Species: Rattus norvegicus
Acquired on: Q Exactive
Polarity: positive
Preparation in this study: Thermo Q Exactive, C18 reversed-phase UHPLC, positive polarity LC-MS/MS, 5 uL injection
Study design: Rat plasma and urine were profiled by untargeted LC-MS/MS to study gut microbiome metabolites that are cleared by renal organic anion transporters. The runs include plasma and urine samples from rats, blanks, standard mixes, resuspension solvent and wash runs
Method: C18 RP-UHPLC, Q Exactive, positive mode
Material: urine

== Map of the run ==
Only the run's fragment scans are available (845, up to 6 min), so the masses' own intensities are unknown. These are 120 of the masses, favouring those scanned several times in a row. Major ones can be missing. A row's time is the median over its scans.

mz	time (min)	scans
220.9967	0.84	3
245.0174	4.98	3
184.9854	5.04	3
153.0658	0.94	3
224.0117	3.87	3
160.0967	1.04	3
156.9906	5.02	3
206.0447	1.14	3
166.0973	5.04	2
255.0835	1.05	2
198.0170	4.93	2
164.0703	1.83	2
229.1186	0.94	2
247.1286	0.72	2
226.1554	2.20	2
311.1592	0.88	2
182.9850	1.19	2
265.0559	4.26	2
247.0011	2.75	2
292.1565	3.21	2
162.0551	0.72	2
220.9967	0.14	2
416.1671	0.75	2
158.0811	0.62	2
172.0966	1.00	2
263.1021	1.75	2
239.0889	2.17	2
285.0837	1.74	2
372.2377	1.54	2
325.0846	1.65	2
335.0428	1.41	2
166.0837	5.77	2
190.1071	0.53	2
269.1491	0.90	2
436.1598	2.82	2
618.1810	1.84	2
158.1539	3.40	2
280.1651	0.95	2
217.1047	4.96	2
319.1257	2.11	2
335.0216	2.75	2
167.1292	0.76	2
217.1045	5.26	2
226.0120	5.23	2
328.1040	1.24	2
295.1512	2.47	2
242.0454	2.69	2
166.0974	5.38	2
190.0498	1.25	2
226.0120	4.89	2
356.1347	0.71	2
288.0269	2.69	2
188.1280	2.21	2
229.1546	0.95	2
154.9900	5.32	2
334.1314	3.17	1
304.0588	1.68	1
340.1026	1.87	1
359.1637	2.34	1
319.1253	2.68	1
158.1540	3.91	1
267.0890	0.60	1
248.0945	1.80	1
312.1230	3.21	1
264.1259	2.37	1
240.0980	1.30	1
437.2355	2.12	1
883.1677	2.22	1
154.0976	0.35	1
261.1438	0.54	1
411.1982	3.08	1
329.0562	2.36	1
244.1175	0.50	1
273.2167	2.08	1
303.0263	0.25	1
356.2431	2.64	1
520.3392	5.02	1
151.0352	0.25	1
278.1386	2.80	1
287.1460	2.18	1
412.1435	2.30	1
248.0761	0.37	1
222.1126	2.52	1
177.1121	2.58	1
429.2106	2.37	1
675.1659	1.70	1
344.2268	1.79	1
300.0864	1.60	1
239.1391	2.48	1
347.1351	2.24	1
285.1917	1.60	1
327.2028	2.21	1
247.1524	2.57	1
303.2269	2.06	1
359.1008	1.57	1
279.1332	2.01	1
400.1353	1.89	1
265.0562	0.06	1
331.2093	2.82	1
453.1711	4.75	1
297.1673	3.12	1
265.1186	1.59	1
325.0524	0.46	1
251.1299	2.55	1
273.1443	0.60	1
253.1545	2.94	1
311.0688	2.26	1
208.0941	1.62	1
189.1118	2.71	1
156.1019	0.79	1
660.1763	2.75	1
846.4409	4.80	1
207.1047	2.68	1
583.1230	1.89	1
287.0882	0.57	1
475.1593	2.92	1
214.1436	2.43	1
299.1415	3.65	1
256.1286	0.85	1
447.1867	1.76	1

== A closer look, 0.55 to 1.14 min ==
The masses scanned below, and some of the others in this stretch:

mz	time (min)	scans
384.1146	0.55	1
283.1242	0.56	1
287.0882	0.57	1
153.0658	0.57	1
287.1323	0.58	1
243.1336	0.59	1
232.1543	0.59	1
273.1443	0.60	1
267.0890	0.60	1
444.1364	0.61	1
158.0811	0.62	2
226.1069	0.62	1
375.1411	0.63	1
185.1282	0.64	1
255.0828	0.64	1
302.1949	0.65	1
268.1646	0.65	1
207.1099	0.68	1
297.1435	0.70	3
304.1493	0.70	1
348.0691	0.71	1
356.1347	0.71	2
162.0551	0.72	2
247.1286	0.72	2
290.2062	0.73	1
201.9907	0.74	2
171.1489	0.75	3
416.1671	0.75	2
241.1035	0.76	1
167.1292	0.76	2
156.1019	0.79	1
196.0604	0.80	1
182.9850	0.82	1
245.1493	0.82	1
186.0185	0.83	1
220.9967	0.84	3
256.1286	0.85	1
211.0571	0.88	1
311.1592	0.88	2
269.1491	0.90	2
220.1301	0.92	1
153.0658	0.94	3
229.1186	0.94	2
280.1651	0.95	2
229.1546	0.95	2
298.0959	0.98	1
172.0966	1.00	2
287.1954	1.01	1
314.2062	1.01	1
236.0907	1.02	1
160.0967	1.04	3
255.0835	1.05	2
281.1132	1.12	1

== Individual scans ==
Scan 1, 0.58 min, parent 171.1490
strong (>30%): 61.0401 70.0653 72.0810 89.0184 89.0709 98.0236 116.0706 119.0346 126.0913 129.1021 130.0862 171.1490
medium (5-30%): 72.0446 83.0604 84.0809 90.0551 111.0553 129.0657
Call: Best ion formula, uncertain: C9H19N2O+. This scan alone may not settle the call.

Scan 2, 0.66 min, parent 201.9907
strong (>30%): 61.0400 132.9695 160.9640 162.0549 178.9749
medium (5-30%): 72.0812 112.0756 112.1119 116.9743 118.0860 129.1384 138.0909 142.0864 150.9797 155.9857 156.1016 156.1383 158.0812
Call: Reads as inorganic or metal-containing ion. This scan alone may not settle the call. Confidence 0.78.

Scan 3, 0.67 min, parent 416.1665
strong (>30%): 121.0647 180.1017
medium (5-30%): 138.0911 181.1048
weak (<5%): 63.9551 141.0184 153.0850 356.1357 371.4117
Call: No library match. Formula candidates: C18H30N3O4S2+ 0.19. Small ions: 138.0911 C8H12NO+, 121.0647 C8H9O+.

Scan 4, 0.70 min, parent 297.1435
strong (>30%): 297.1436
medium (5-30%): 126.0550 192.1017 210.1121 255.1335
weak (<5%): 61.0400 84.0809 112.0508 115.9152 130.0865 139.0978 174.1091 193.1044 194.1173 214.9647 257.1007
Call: Likely formula C14H20N2O5 ([M+H]+, ion C14H21N2O5+). Confidence 0.90. Likely class: Carboxylic acids and derivatives. This scan alone may not settle the call.
Chance of each structure for C14H20N2O5 [M+H]+:
CC(=O)NC(CCCCn1cc(O)c(=O)cc1C)C(=O)O (in silico) (0.07)
CC(=O)NC(CCCCn1ccc(=O)c(O)c1C)C(=O)O (in silico) (0.05)
CC(=O)NC(CCCCNCC(=O)c1ccco1)C(=O)O (in silico) (0.04)
not listed (0.84)
Annotated peaks:
84.0809 C5H10N+
126.0550 C6H8NO2+
130.0865 C6H12NO2+
192.1017 C11H14NO2+
194.1173 C11H16NO2+
210.1121 C11H16NO3+ (C3H5NO2 lost)
255.1335 C12H19N2O4+ (C2H2O lost)
297.1436 precursor

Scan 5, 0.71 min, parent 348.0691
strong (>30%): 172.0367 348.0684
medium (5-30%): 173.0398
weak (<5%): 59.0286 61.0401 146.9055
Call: Likely formula C14H15NO8 ([M+Na]+, ion C14H15NNaO8+). This scan alone may not settle the call. Confidence 0.80.
Chance of each structure for C14H15NO8 [M+Na]+:
Dihyroxy-1H-indole glucuronide I, O=C(O)C1OC(Oc2cc3[nH]ccc3cc2O)C(O)C(O)C1O (0.06)
O=C1Nc2ccccc2C1OC1OC(C(=O)O)C(O)C(O)C1O (in silico) (0.04)
not listed (0.90)
Annotated peaks:
172.0367 C8H7NNaO2+
348.0684 precursor

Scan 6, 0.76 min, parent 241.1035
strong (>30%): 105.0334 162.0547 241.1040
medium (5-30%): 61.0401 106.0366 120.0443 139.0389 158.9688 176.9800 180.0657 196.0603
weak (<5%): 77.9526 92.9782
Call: Best ion formula, uncertain: C10H18NaO5+. This ion alone may not settle the call.

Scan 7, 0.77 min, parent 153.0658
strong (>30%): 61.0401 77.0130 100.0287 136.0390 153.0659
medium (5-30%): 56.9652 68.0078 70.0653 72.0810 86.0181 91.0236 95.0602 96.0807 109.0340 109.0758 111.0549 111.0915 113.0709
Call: Likely formula C7H8N2O2 ([M+H]+, ion C7H9N2O2+).

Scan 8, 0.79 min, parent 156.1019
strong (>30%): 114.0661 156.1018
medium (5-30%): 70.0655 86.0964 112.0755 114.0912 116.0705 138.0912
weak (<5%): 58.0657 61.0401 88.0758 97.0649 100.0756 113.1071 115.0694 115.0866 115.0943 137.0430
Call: Best ion formula, uncertain: C8H14NO2+. Confidence 0.78.
Annotated peaks:
58.0657 C3H8N+ (C5H6O2 lost)
70.0655 C4H8N+ (C4H6O2 lost)
86.0964 C5H12N+ (C3H2O2 lost)
97.0649 C6H9O+ (C2H5NO lost)
100.0756 C5H10NO+ (C3H4O lost)
112.0755 C6H10NO+ (C2H4O lost)
114.0912 C6H12NO+ (C2H2O lost)
116.0705 C5H10NO2+ (C3H4 lost)
138.0912 C8H12NO+ (H2O lost)
156.1018 precursor

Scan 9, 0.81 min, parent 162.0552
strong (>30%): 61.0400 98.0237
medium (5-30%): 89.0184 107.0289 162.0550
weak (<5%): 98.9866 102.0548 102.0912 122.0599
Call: Best ion formula, uncertain: C9H8NO2+. This ion alone may not settle the call. Some main peaks are unassigned, so the spectrum may be mixed.

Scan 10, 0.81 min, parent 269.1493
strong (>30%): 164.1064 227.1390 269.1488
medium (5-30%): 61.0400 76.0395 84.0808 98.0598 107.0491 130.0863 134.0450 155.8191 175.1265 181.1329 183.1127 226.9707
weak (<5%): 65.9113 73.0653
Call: Best ion formula, uncertain: C13H21N2O4+. Confidence 0.75.
Chance of each structure for C13H20N2O4 [M+H]+:
CC(=O)NC(CCCCNCc1ccco1)C(=O)O (0.33)
not listed (0.67)
Annotated peaks:
73.0653 C4H9O+
76.0395 C2H6NO2+
84.0808 C5H10N+
98.0598 C5H8NO+
107.0491 C7H7O+
130.0863 C6H12NO2+
134.0450 C4H8NO4+
164.1064 C10H14NO+
181.1329 C10H17N2O+ (C3H4O3 lost)
183.1127 C9H15N2O2+ (C4H6O2 lost)
227.1390 C11H19N2O3+ (C2H2O lost)
269.1488 precursor

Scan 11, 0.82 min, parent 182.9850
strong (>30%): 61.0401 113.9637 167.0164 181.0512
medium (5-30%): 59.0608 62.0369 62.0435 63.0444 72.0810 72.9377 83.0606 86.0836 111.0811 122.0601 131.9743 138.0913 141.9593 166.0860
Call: Reads as inorganic or metal-containing ion. This scan alone may not settle the call. Confidence 0.78.

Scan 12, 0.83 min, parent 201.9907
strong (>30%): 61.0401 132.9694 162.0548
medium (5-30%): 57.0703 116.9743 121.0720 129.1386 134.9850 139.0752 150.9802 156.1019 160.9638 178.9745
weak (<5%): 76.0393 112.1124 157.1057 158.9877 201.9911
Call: Reads as inorganic or metal-containing ion. This scan alone may not settle the call. Confidence 0.78.

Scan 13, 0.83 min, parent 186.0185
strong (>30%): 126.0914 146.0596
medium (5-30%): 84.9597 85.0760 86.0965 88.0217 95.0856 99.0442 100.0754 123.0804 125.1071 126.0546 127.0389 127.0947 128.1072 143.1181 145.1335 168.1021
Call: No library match. No formula scored well.

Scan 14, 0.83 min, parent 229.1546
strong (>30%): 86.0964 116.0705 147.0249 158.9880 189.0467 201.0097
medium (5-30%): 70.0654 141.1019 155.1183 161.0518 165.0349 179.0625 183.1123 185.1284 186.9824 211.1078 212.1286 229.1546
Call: [M+H]+ of C11H20N2O3; a weak lead is H-Ile-Pro-OH, CCC(C)C(N)C(=O)N1CCCC1C(=O)O or something close to it. Confidence 0.58. Likely class: Carboxylic acids and derivatives.
Chance of each structure for C11H20N2O3 [M+H]+:
H-Ile-Pro-OH, CCC(C)C(N)C(=O)N1CCCC1C(=O)O (0.32)
Leucylproline, CC(C)CC(N)C(=O)N1CCCC1C(=O)O (0.11)
not listed (0.57)
Annotated peaks:
70.0654 C4H8N+
86.0964 C5H12N+
116.0705 C5H10NO2+
141.1019 C7H13N2O+ (C4H8O2 lost)
155.1183 C8H15N2O+ (C3H6O2 lost)
183.1123 C9H15N2O2+ (C2H6O lost)
185.1284 C9H17N2O2+ (C2H4O lost)
212.1286 C11H18NO3+ (NH3 lost)
229.1546 precursor

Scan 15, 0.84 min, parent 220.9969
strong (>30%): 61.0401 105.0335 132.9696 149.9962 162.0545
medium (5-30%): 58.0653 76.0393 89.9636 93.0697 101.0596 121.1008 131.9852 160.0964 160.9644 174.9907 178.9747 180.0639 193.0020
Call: Reads as iron adduct ion (FeC3H9N4O4+). Confidence 0.84.

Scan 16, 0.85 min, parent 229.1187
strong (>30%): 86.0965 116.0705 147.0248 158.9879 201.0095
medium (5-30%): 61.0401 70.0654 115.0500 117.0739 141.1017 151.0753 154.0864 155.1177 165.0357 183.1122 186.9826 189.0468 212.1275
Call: Best ion formula, uncertain: C10H17N2O4+. Confidence 0.74.
Annotated peaks:
70.0654 C4H8N+
86.0965 C5H12N+
115.0500 C4H7N2O2+
116.0705 C5H10NO2+
141.1017 C7H13N2O+ (C3H4O3 lost)
151.0753 C9H11O2+ (CH6N2O2 lost)
154.0864 C8H12NO2+ (C2H5NO2 lost)
155.1177 C8H15N2O+ (C2H2O3 lost)
183.1122 C9H15N2O2+ (CH2O2 lost)

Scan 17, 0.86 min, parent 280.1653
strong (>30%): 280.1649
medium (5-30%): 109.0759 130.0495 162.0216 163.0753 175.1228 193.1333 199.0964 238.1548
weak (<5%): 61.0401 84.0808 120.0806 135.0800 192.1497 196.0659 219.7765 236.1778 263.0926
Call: Best ion formula, uncertain: C14H22N3O3+. This scan alone may not settle the call. Confidence 0.70.
Annotated peaks:
84.0808 C5H10N+
109.0759 C6H9N2+
120.0806 C8H10N+
130.0495 C5H8NO3+
135.0800 C9H11O+
163.0753 C10H11O2+
175.1228 C11H15N2+
192.1497 C11H18N3+ (C3H4O3 lost)
193.1333 C11H17N2O+ (C3H5NO2 lost)
238.1548 C12H20N3O2+ (C2H2O lost)
280.1649 precursor

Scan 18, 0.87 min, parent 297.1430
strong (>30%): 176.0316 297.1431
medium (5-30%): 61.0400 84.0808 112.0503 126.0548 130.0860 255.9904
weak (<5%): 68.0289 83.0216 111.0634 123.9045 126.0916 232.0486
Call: Ion formula C14H21N2O5+; adduct and structure open. This scan alone may not settle the call.

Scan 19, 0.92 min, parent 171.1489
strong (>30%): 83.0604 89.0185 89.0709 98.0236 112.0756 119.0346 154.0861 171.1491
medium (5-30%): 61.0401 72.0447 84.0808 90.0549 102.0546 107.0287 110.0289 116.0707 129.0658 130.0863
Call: Best ion formula, uncertain: C9H19N2O+. The call may need more than this one scan. Some main peaks are unassigned, so the spectrum may be mixed.

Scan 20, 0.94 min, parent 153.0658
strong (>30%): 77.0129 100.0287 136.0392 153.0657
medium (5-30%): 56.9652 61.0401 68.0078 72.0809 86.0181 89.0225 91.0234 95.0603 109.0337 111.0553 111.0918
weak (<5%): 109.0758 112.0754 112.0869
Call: Likely formula C7H8N2O2 ([M+H]+, ion C7H9N2O2+).

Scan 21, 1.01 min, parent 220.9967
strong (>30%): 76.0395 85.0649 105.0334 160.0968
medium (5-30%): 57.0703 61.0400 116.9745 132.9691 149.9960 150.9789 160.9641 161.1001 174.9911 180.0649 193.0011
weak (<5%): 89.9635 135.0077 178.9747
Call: Reads as iron adduct ion (FeC3H9N4O4+). This scan alone may not settle the call. Confidence 0.82.

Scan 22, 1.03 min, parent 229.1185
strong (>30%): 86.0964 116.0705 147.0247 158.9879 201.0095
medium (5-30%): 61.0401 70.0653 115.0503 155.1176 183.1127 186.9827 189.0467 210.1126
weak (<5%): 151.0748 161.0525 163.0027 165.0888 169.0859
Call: Likely formula C10H16N2O4 ([M+H]+, ion C10H17N2O4+). Confidence 0.73. Likely class: Carboxylic acids and derivatives.
Annotated peaks:
70.0653 C4H8N+
86.0964 C5H12N+
115.0503 C4H7N2O2+
116.0705 C5H10NO2+
151.0748 C9H11O2+ (CH6N2O2 lost)
155.1176 C8H15N2O+ (C2H2O3 lost)
183.1127 C9H15N2O2+ (CH2O2 lost)

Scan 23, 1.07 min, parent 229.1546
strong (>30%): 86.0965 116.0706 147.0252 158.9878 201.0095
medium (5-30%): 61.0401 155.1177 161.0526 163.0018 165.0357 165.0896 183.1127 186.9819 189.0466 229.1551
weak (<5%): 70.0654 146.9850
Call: [M+H]+ of C11H20N2O3; a weak lead is H-Ile-Pro-OH, CCC(C)C(N)C(=O)N1CCCC1C(=O)O or something close to it. Confidence 0.51. Likely class: Carboxylic acids and derivatives.
Chance of each structure for C11H20N2O3 [M+H]+:
H-Ile-Pro-OH, CCC(C)C(N)C(=O)N1CCCC1C(=O)O (0.36)
Leucylproline, CC(C)CC(N)C(=O)N1CCCC1C(=O)O (0.12)
CC(C)(C)C(N)C(=O)N1CCCC1C(=O)O (0.03)
not listed (0.49)
Annotated peaks:
70.0654 C4H8N+
86.0965 C5H12N+
116.0706 C5H10NO2+
155.1177 C8H15N2O+ (C3H6O2 lost)
183.1127 C9H15N2O2+ (C2H6O lost)
229.1551 precursor

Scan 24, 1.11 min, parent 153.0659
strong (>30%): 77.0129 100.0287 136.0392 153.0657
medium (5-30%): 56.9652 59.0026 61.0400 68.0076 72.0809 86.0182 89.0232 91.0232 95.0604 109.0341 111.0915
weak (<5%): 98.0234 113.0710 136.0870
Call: Likely formula C7H8N2O2 ([M+H]+, ion C7H9N2O2+).

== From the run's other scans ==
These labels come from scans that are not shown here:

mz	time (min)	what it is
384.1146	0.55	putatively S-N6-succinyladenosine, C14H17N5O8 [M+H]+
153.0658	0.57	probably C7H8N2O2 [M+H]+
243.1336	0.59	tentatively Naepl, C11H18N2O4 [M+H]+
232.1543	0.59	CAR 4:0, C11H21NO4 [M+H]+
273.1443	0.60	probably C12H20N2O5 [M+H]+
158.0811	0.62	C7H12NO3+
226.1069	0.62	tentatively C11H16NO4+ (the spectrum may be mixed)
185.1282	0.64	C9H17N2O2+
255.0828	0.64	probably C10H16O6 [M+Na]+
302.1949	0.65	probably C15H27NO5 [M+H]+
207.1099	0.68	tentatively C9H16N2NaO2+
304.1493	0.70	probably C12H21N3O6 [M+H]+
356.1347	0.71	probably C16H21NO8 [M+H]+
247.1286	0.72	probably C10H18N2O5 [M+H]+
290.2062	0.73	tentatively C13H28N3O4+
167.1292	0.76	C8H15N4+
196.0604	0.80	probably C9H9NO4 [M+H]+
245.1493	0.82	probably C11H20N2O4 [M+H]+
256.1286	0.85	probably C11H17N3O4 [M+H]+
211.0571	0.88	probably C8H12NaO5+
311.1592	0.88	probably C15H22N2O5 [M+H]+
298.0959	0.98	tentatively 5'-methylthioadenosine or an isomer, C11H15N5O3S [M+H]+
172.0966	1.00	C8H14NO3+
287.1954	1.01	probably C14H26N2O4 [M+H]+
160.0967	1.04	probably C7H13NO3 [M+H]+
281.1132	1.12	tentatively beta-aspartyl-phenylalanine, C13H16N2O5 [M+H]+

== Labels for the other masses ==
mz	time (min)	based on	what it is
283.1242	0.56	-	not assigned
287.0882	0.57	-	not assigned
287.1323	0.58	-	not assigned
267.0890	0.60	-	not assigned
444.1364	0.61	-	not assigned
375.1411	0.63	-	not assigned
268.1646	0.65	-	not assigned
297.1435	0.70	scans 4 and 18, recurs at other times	probably C14H20N2O5 [M+H]+ (perhaps background, or a peak's tail)
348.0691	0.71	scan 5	probably C14H15NO8 [M+Na]+
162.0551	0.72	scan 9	tentatively C9H8NO2+ (the spectrum may be mixed)
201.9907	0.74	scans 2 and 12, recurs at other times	probably an inorganic or metal-containing ion (perhaps background, or a peak's tail)
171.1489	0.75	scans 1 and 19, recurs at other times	tentatively C9H19N2O+ (perhaps background, or a peak's tail)
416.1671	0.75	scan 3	not assigned
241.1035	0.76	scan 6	tentatively C10H18NaO5+
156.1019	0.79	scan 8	tentatively C8H14NO2+
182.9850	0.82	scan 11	probably an inorganic or metal-containing ion
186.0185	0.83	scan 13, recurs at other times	not assigned (perhaps background, or a peak's tail)
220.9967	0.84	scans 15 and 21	probably an iron adduct ion
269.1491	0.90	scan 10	tentatively C13H21N2O4+
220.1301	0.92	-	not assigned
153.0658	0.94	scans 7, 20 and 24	probably C7H8N2O2 [M+H]+
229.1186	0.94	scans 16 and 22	probably C10H16N2O4 [M+H]+
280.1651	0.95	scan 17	tentatively C14H22N3O3+
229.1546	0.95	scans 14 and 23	tentatively H-Ile-Pro-OH or an isomer, C11H20N2O3 [M+H]+
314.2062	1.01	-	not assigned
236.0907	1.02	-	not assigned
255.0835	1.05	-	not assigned